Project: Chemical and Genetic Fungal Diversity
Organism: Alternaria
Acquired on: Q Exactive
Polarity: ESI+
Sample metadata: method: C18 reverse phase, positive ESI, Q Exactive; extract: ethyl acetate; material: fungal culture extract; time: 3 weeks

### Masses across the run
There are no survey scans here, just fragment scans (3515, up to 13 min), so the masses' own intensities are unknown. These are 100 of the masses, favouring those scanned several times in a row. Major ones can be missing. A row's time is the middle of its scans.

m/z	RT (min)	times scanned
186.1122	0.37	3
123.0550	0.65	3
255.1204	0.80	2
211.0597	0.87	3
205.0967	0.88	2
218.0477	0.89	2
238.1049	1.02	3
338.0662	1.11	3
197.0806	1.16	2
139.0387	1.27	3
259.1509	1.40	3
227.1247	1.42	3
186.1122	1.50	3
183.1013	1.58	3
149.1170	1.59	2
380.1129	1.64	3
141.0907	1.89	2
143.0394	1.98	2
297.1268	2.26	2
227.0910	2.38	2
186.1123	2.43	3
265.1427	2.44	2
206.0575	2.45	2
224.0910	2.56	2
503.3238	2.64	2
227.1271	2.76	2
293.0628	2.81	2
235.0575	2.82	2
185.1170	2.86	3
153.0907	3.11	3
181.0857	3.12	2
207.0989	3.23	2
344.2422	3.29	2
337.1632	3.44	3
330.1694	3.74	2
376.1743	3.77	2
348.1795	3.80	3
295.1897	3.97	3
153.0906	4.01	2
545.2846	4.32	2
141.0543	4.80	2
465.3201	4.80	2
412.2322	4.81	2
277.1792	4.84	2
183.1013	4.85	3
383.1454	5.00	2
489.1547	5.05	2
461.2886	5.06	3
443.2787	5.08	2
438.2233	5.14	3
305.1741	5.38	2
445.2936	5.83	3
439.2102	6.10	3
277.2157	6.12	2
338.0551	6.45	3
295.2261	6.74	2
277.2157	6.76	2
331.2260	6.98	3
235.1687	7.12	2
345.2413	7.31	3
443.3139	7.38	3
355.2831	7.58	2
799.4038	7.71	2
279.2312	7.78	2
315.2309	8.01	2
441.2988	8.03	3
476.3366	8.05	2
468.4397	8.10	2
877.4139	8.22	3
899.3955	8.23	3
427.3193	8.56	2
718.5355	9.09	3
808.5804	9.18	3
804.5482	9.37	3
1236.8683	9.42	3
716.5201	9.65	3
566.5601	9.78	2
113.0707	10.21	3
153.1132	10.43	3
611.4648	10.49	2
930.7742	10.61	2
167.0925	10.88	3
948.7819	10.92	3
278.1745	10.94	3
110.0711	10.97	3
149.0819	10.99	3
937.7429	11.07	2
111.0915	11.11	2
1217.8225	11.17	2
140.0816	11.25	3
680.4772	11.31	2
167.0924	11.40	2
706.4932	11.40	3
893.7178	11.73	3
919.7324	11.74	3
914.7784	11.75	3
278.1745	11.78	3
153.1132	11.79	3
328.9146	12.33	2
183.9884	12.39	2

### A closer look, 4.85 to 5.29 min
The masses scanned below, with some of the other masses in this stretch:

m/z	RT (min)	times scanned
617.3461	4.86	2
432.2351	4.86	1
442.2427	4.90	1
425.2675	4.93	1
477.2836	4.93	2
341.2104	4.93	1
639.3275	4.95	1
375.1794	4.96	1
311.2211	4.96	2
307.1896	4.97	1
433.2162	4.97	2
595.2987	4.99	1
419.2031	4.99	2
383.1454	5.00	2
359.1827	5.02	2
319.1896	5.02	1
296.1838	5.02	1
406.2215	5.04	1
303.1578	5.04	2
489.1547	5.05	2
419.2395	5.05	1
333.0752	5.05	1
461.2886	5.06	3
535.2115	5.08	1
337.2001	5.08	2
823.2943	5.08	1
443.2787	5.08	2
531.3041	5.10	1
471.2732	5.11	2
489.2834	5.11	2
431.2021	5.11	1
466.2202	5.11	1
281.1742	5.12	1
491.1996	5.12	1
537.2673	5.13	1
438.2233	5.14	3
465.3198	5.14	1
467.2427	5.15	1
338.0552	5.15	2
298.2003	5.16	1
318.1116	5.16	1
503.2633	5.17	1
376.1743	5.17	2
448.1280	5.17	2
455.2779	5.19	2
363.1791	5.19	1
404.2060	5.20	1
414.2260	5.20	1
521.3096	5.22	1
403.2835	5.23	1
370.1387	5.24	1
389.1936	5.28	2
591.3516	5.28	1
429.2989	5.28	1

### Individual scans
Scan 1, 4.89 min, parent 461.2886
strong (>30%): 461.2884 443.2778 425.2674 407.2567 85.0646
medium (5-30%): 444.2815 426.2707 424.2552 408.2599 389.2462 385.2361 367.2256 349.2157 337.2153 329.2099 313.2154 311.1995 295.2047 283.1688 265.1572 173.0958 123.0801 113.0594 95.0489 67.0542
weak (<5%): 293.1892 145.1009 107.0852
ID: Ion formula C27H41O6+; adduct and structure open. Estimated probability 0.98. Class: Steroids and steroid derivatives.
Fragment ions: 67.0542 C5H7+ | 85.0646 C5H9O+ | 95.0489 C6H7O+ | 107.0852 C8H11+ | 113.0594 C6H9O2+ | 123.0801 C8H11O+ | 145.1009 C11H13+ | 173.0958 C12H13O+ | 283.1688 C19H23O2+ | 295.2047 C21H27O+ | 311.1995 C21H27O2+ | 313.2154 C21H29O2+ | 329.2099 C21H29O3+ | 349.2157 C24H29O2+ | 367.2256 C24H31O3+ | 385.2361 C24H33O4+ loss of C3H8O2 | 389.2462 C27H33O2+ | 407.2567 C27H35O3+ loss of 3 H2O | 425.2674 C27H37O4+ loss of 2 H2O | 443.2778 C27H39O5+ loss of H2O | 461.2884 C27H41O6+ (precursor)

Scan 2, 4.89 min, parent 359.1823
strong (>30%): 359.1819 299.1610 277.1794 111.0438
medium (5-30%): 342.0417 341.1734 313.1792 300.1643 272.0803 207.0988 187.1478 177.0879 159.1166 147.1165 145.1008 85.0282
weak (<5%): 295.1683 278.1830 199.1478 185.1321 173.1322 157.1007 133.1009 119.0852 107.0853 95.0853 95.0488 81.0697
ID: C19H28NaO5+; most likely C19H28O5 as [M+Na]+. No structure assigned. Estimated probability 0.93.
Fragment ions: 81.0697 C6H9+ | 85.0282 C4H5O2+ | 95.0488 C6H7O+ | 95.0853 C7H11+ | 107.0853 C8H11+ | 111.0438 C6H7O2+ | 119.0852 C9H11+ | 133.1009 C10H13+ | 145.1008 C11H13+ | 147.1165 C11H15+ | 157.1007 C12H13+ | 159.1166 C12H15+ | 173.1322 C13H17+ | 177.0879 C9H14NaO2+ | 185.1321 C14H17+ | 187.1478 C14H19+ | 199.1478 C15H19+ | 207.0988 C10H16NaO3+ | 277.1794 C17H25O3+ loss of C2H3NaO2 | 299.1610 C17H24NaO3+ loss of C2H4O2 | 359.1819 C19H28NaO5+ (precursor)
Candidates for C19H28O5 [M+Na]+, with the chance of each: 0.17 C=C(C)C1CCC(C)C(=O)C1C(CCC=CC(=O)OC)OC(C)=O | 0.83 other

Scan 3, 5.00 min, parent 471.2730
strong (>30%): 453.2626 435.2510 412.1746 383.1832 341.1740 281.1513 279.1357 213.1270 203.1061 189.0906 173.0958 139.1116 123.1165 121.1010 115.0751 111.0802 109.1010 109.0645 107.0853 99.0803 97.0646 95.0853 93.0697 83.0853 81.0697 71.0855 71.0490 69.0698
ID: Ion formula C28H39O6+; adduct and structure open. Estimated probability 0.97.
Fragment ions: 69.0698 C5H9+ | 71.0490 C4H7O+ | 71.0855 C5H11+ | 81.0697 C6H9+ | 83.0853 C6H11+ | 93.0697 C7H9+ | 95.0853 C7H11+ | 97.0646 C6H9O+ | 99.0803 C6H11O+ | 107.0853 C8H11+ | 109.0645 C7H9O+ | 109.1010 C8H13+ | 111.0802 C7H11O+ | 115.0751 C6H11O2+ | 121.1010 C9H13+ | 123.1165 C9H15+ | 139.1116 C9H15O+ | 173.0958 C12H13O+ | 189.0906 C12H13O2+ | 203.1061 C13H15O2+ | 213.1270 C15H17O+ | 341.1740 C21H25O4+ | 383.1832 C23H27O5+ loss of C5H12O | 435.2510 C28H35O4+ loss of 2 H2O | 453.2626 C28H37O5+ loss of H2O

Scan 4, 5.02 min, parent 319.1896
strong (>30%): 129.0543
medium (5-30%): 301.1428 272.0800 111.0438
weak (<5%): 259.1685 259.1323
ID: Ion formula C19H27O4+; adduct and structure open. Estimated probability 0.97.
Fragment ions: 111.0438 C6H7O2+ | 129.0543 C6H9O3+ | 259.1323 C16H19O3+ loss of C3H8O

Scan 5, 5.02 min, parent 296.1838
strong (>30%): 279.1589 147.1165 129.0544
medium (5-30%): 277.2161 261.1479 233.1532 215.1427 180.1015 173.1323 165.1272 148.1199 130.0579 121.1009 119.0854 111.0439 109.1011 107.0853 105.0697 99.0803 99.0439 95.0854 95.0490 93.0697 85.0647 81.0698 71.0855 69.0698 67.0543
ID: Ion formula C16H26NO4+; adduct and structure open. Estimated probability 1.00.
Fragment ions: 67.0543 C5H7+ | 69.0698 C5H9+ | 71.0855 C5H11+ | 81.0698 C6H9+ | 85.0647 C5H9O+ | 93.0697 C7H9+ | 95.0490 C6H7O+ | 95.0854 C7H11+ | 99.0439 C5H7O2+ | 99.0803 C6H11O+ | 105.0697 C8H9+ | 107.0853 C8H11+ | 109.1011 C8H13+ | 111.0439 C6H7O2+ | 119.0854 C9H11+ | 121.1009 C9H13+ | 129.0544 C6H9O3+ | 147.1165 C11H15+ | 165.1272 C11H17O+ | 173.1323 C13H17+ | 180.1015 C10H14NO2+ | 215.1427 C15H19O+ | 233.1532 C15H21O2+ loss of CH5NO2 | 261.1479 C16H21O3+ loss of H2O + NH3 | 279.1589 C16H23O4+ loss of NH3

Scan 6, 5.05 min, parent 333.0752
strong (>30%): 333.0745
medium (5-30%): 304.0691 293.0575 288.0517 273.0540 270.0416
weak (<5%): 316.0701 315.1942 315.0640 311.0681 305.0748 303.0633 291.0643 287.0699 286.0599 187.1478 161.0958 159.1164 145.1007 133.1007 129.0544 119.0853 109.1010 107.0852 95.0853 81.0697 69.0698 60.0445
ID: Tentative composition C20H13O5+. A better scan would help confirm this.

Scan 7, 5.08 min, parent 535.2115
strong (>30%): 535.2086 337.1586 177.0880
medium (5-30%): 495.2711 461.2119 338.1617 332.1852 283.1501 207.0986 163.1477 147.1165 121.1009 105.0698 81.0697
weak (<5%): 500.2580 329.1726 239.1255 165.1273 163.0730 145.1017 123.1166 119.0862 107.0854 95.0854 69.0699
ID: By mass alone: 163.1477 C12H19+, 147.1165 C11H15+, 121.1009 C9H13+, 105.0698 C8H9+, 81.0697 C6H9+. No formula scored well. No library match.

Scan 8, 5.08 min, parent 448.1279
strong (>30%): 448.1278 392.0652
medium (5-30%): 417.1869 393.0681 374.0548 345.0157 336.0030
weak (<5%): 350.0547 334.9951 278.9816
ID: Reads as metal adduct ion. Estimated probability 0.50.

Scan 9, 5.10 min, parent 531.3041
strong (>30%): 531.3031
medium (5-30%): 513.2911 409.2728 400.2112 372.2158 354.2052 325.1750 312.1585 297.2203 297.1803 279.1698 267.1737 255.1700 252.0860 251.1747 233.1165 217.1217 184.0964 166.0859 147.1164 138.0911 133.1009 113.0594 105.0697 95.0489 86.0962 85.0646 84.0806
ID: C29H43N2O7+; most likely C29H42N2O7 as [M+H]+. No structure assigned. Estimated probability 0.86.
Fragment ions: 84.0806 C5H10N+ | 85.0646 C5H9O+ | 86.0962 C5H12N+ | 95.0489 C6H7O+ | 105.0697 C8H9+ | 113.0594 C6H9O2+ | 133.1009 C10H13+ | 138.0911 C8H12NO+ | 147.1164 C11H15+ | 166.0859 C9H12NO2+ | 184.0964 C9H14NO3+ | 217.1217 C14H17O2+ | 233.1165 C14H17O3+ | 251.1747 C14H23N2O2+ | 252.0860 C12H14NO5+ | 255.1700 C13H23N2O3+ | 267.1737 C19H23O+ | 279.1698 C15H23N2O3+ | 297.1803 C15H25N2O4+ | 297.2203 C21H29O+ | 312.1585 C19H22NO3+ | 325.1750 C16H25N2O5+ | 354.2052 C22H28NO3+ | 372.2158 C22H30NO4+ | 400.2112 C23H30NO5+ | 409.2728 C27H37O3+ | 531.3031 C29H43N2O7+ (precursor)

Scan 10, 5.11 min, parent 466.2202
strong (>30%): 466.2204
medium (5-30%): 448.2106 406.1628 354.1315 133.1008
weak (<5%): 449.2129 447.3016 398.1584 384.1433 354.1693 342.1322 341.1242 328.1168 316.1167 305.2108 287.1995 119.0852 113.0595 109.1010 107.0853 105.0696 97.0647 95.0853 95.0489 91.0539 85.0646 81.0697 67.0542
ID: Mass differences fit H2O to 448.2106, C5H8 to 398.1584. Candidate ion formulas, none certain: C27H32NO6+ 0.88. Under C27H32NO6+: assigned ions: 448.2106 C27H30NO5+, 406.1628 C24H24NO5+, 398.1584 C22H24NO6+, 384.1433 C21H22NO6+, 354.1693 C21H24NO4+, 354.1315 C20H20NO5+, 342.1322 C19H20NO5+, 328.1168 C18H18NO5+, 316.1167 C17H18NO5+, 287.1995 C19H27O2+, 133.1008 C10H13+, 119.0852 C9H11+, 113.0595 C6H9O2+, 109.1010 C8H13+, 107.0853 C8H11+, 105.0696 C8H9+, 97.0647 C6H9O+, 95.0853 C7H11+, 95.0489 C6H7O+, 91.0539 C7H7+, 85.0646 C5H9O+, 81.0697 C6H9+, 67.0542 C5H7+. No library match.

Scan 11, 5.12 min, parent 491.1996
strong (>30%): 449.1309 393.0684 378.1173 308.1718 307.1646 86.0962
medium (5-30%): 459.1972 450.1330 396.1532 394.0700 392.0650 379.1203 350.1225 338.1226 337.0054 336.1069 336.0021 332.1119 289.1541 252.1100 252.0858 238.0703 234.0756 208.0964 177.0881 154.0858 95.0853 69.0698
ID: By mass alone: 154.0858 C8H12NO2+, 95.0853 C7H11+, 86.0962 C5H12N+, 69.0698 C5H9+. Possible markers: 86.0962 (leucine or isoleucine immonium). No formula scored well. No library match.

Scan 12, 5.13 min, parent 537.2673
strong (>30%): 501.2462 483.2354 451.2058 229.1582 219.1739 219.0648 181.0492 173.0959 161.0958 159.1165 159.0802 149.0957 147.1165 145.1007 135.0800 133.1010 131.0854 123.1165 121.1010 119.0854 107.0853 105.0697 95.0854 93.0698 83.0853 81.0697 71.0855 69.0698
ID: Mass differences fit 2 H2O to 501.2462, 3 H2O to 483.2354. By mass alone: 159.1165 C12H15+, 149.0957 C10H13O+, 147.1165 C11H15+, 145.1007 C11H13+, 135.0800 C9H11O+, 133.1010 C10H13+, 131.0854 C10H11+, 123.1165 C9H15+, 121.1010 C9H13+, 119.0854 C9H11+, 107.0853 C8H11+, 105.0697 C8H9+, 95.0854 C7H11+, 93.0698 C7H9+, 83.0853 C6H11+, 81.0697 C6H9+, 71.0855 C5H11+, 69.0698 C5H9+. No formula scored well. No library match.

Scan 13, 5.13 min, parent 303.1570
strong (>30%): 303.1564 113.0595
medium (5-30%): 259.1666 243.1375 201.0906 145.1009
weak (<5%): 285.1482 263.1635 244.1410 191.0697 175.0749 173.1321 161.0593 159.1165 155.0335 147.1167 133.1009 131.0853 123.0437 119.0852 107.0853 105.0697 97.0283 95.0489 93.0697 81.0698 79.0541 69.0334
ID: Mass differences fit CO2 to 259.1666. By mass alone: 173.1321 C13H17+, 159.1165 C12H15+, 155.0335 C7H7O4+, 145.1009 C11H13+, 133.1009 C10H13+, 131.0853 C10H11+, 113.0595 C6H9O2+, 107.0853 C8H11+, 105.0697 C8H9+, 97.0283 C5H5O2+, 95.0489 C6H7O+, 81.0698 C6H9+. No formula scored well. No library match.

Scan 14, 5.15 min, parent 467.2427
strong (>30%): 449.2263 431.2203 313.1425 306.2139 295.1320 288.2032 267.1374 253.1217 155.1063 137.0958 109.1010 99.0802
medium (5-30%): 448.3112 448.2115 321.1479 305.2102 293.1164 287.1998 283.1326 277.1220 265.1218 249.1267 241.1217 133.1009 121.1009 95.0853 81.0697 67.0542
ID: Tentative composition C28H35O6+. Estimated probability 0.78.
Fragment ions: 67.0542 C5H7+ | 81.0697 C6H9+ | 95.0853 C7H11+ | 99.0802 C6H11O+ | 109.1010 C8H13+ | 121.1009 C9H13+ | 133.1009 C10H13+ | 137.0958 C9H13O+ | 155.1063 C9H15O2+ | 241.1217 C16H17O2+ | 249.1267 C18H17O+ | 253.1217 C17H17O2+ | 265.1218 C18H17O2+ | 267.1374 C18H19O2+ | 277.1220 C19H17O2+ | 283.1326 C18H19O3+ | 287.1998 C19H27O2+ | 293.1164 C19H17O3+ | 295.1320 C19H19O3+ | 305.2102 C19H29O3+ | 313.1425 C19H21O4+ | 321.1479 C21H21O3+ | 431.2203 C28H31O4+ loss of 2 H2O

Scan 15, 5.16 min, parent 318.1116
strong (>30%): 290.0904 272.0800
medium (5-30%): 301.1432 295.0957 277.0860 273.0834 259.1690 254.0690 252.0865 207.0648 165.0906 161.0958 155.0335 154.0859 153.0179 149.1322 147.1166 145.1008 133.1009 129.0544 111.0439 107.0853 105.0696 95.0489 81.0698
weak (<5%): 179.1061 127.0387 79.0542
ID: By mass alone: 155.0335 C7H7O4+, 154.0859 C8H12NO2+, 149.1322 C11H17+, 147.1166 C11H15+, 145.1008 C11H13+, 133.1009 C10H13+, 129.0544 C6H9O3+, 111.0439 C6H7O2+, 107.0853 C8H11+, 105.0696 C8H9+, 95.0489 C6H7O+, 81.0698 C6H9+. No formula scored well. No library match.

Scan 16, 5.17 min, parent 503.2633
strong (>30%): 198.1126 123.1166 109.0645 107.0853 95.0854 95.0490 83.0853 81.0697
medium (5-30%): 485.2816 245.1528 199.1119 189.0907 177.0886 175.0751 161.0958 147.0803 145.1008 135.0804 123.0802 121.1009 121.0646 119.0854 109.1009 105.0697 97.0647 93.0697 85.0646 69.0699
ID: Tentative composition C28H39O8+. Estimated probability 0.77.
Fragment ions: 69.0699 C5H9+ | 81.0697 C6H9+ | 83.0853 C6H11+ | 85.0646 C5H9O+ | 93.0697 C7H9+ | 95.0490 C6H7O+ | 95.0854 C7H11+ | 97.0647 C6H9O+ | 105.0697 C8H9+ | 107.0853 C8H11+ | 109.0645 C7H9O+ | 109.1009 C8H13+ | 119.0854 C9H11+ | 121.0646 C8H9O+ | 121.1009 C9H13+ | 123.0802 C8H11O+ | 123.1166 C9H15+ | 135.0804 C9H11O+ | 145.1008 C11H13+ | 147.0803 C10H11O+ | 161.0958 C11H13O+ | 175.0751 C11H11O2+ | 189.0907 C12H13O2+ | 199.1119 C14H15O+ | 245.1528 C16H21O2+

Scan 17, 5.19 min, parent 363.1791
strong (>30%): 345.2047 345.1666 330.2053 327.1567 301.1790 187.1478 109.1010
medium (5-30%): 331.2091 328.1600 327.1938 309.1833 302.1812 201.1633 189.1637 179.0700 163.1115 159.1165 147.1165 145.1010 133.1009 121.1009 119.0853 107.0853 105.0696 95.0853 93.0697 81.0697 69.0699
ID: C20H27O6+; most likely C20H26O6 as [M+H]+. No structure assigned. Estimated probability 0.91.
Fragment ions: 69.0699 C5H9+ | 81.0697 C6H9+ | 93.0697 C7H9+ | 95.0853 C7H11+ | 105.0696 C8H9+ | 107.0853 C8H11+ | 109.1010 C8H13+ | 119.0853 C9H11+ | 121.1009 C9H13+ | 133.1009 C10H13+ | 145.1010 C11H13+ | 147.1165 C11H15+ | 159.1165 C12H15+ | 163.1115 C11H15O+ | 179.0700 C10H11O3+ | 187.1478 C14H19+ | 189.1637 C14H21+ | 201.1633 C15H21+ | 301.1790 C19H25O3+ loss of CH2O3

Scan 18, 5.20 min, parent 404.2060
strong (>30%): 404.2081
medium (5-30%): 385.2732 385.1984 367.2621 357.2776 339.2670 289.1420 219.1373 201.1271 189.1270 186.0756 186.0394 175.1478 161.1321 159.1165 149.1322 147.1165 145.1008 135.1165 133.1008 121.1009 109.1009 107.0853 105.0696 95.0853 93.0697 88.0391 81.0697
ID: C22H30NO6+; most likely C22H29NO6 as [M+H]+. No structure assigned. Estimated probability 0.85.
Fragment ions: 81.0697 C6H9+ | 88.0391 C3H6NO2+ | 93.0697 C7H9+ | 95.0853 C7H11+ | 105.0696 C8H9+ | 107.0853 C8H11+ | 109.1009 C8H13+ | 121.1009 C9H13+ | 133.1008 C10H13+ | 135.1165 C10H15+ | 145.1008 C11H13+ | 147.1165 C11H15+ | 149.1322 C11H17+ | 159.1165 C12H15+ | 161.1321 C12H17+ | 175.1478 C13H19+ | 186.0394 C7H8NO5+ | 186.0756 C8H12NO4+ | 189.1270 C13H17O+ | 201.1271 C14H17O+ | 219.1373 C14H19O2+ | 289.1420 C17H21O4+ | 404.2081 C22H30NO6+ (precursor)

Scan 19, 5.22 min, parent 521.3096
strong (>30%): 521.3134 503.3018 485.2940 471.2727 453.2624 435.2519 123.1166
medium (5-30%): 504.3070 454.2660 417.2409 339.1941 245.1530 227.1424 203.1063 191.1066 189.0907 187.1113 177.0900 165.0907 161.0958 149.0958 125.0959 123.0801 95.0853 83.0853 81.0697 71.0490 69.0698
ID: By mass alone: 149.0958 C10H13O+, 125.0959 C8H13O+, 123.1166 C9H15+, 123.0801 C8H11O+, 95.0853 C7H11+, 83.0853 C6H11+, 81.0697 C6H9+, 71.0490 C4H7O+, 69.0698 C5H9+. Candidate ion formulas, none certain: C30H41N4O4+ 0.12. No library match.

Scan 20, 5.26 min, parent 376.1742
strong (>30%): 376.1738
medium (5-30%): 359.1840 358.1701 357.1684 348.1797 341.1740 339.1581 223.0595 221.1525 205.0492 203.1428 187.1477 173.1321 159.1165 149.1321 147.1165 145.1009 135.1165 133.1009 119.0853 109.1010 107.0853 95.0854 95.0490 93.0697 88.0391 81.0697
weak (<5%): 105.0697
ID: C20H26NO6+; most likely C20H25NO6 as [M+H]+. No structure assigned. A better scan would help confirm this. Estimated probability 0.74.
Fragment ions: 81.0697 C6H9+ | 88.0391 C3H6NO2+ | 93.0697 C7H9+ | 95.0490 C6H7O+ | 95.0854 C7H11+ | 105.0697 C8H9+ | 107.0853 C8H11+ | 109.1010 C8H13+ | 119.0853 C9H11+ | 133.1009 C10H13+ | 135.1165 C10H15+ | 145.1009 C11H13+ | 147.1165 C11H15+ | 149.1321 C11H17+ | 159.1165 C12H15+ | 173.1321 C13H17+ | 187.1477 C14H19+ | 203.1428 C14H19O+ | 205.0492 C11H9O4+ | 221.1525 C14H21O2+ | 223.0595 C11H11O5+ | 348.1797 C19H26NO5+ loss of CO | 376.1738 C20H26NO6+ (precursor)

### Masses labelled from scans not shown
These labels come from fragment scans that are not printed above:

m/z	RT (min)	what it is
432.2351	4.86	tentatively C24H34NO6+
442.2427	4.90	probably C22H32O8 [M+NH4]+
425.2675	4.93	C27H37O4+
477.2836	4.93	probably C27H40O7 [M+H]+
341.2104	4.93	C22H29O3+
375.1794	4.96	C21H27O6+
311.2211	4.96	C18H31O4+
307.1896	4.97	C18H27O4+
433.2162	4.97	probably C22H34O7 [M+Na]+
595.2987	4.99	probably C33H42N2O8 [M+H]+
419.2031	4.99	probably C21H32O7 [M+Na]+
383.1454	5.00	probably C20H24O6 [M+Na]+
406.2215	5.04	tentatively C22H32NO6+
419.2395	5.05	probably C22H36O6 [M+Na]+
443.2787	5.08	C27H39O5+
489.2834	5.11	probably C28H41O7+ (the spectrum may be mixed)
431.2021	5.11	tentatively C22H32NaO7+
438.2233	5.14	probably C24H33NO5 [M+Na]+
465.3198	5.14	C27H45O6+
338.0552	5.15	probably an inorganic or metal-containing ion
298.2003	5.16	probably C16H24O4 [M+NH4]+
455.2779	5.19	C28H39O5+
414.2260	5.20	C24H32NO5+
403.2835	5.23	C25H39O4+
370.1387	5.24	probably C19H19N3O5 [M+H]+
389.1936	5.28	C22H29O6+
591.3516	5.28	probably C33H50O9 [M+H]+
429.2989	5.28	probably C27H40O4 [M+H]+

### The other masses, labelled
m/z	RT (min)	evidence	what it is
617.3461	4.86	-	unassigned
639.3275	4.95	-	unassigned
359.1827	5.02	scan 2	probably C19H28O5 [M+Na]+
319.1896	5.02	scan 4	C19H27O4+
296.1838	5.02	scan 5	C16H26NO4+
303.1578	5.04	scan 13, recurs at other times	unassigned (perhaps background, or a peak's tail)
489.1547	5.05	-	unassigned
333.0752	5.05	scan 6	tentatively C20H13O5+
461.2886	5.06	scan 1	C27H41O6+
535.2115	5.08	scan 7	unassigned
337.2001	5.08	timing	probably [M+H]+ of the molecule that gives 359.1827 (C19H28O5)
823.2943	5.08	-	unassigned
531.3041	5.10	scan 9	probably C29H42N2O7 [M+H]+
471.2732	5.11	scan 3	C28H39O6+
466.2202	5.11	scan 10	unassigned
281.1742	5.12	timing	probably [M+H]+ of the molecule that gives 298.2003 (C16H24O4)
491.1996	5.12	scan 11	unassigned
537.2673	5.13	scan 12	unassigned
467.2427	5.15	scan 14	tentatively C28H35O6+
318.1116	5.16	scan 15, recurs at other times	unassigned (perhaps background, or a peak's tail)
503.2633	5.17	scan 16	tentatively C28H39O8+
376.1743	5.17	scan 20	probably C20H25NO6 [M+H]+
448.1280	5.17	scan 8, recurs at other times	probably a metal adduct ion (perhaps background, or a peak's tail)
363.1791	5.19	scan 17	probably C20H26O6 [M+H]+
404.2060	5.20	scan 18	probably C22H29NO6 [M+H]+
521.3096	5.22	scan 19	unassigned

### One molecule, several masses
- At 5.02 min, 2 masses probably come from one molecule, C19H28O5: 359.1827 [M+Na]+ and 337.2001 [M+H]+.
- At 5.16 min, 2 masses probably come from one molecule, C16H24O4: 298.2003 [M+NH4]+ and 281.1742 [M+H]+.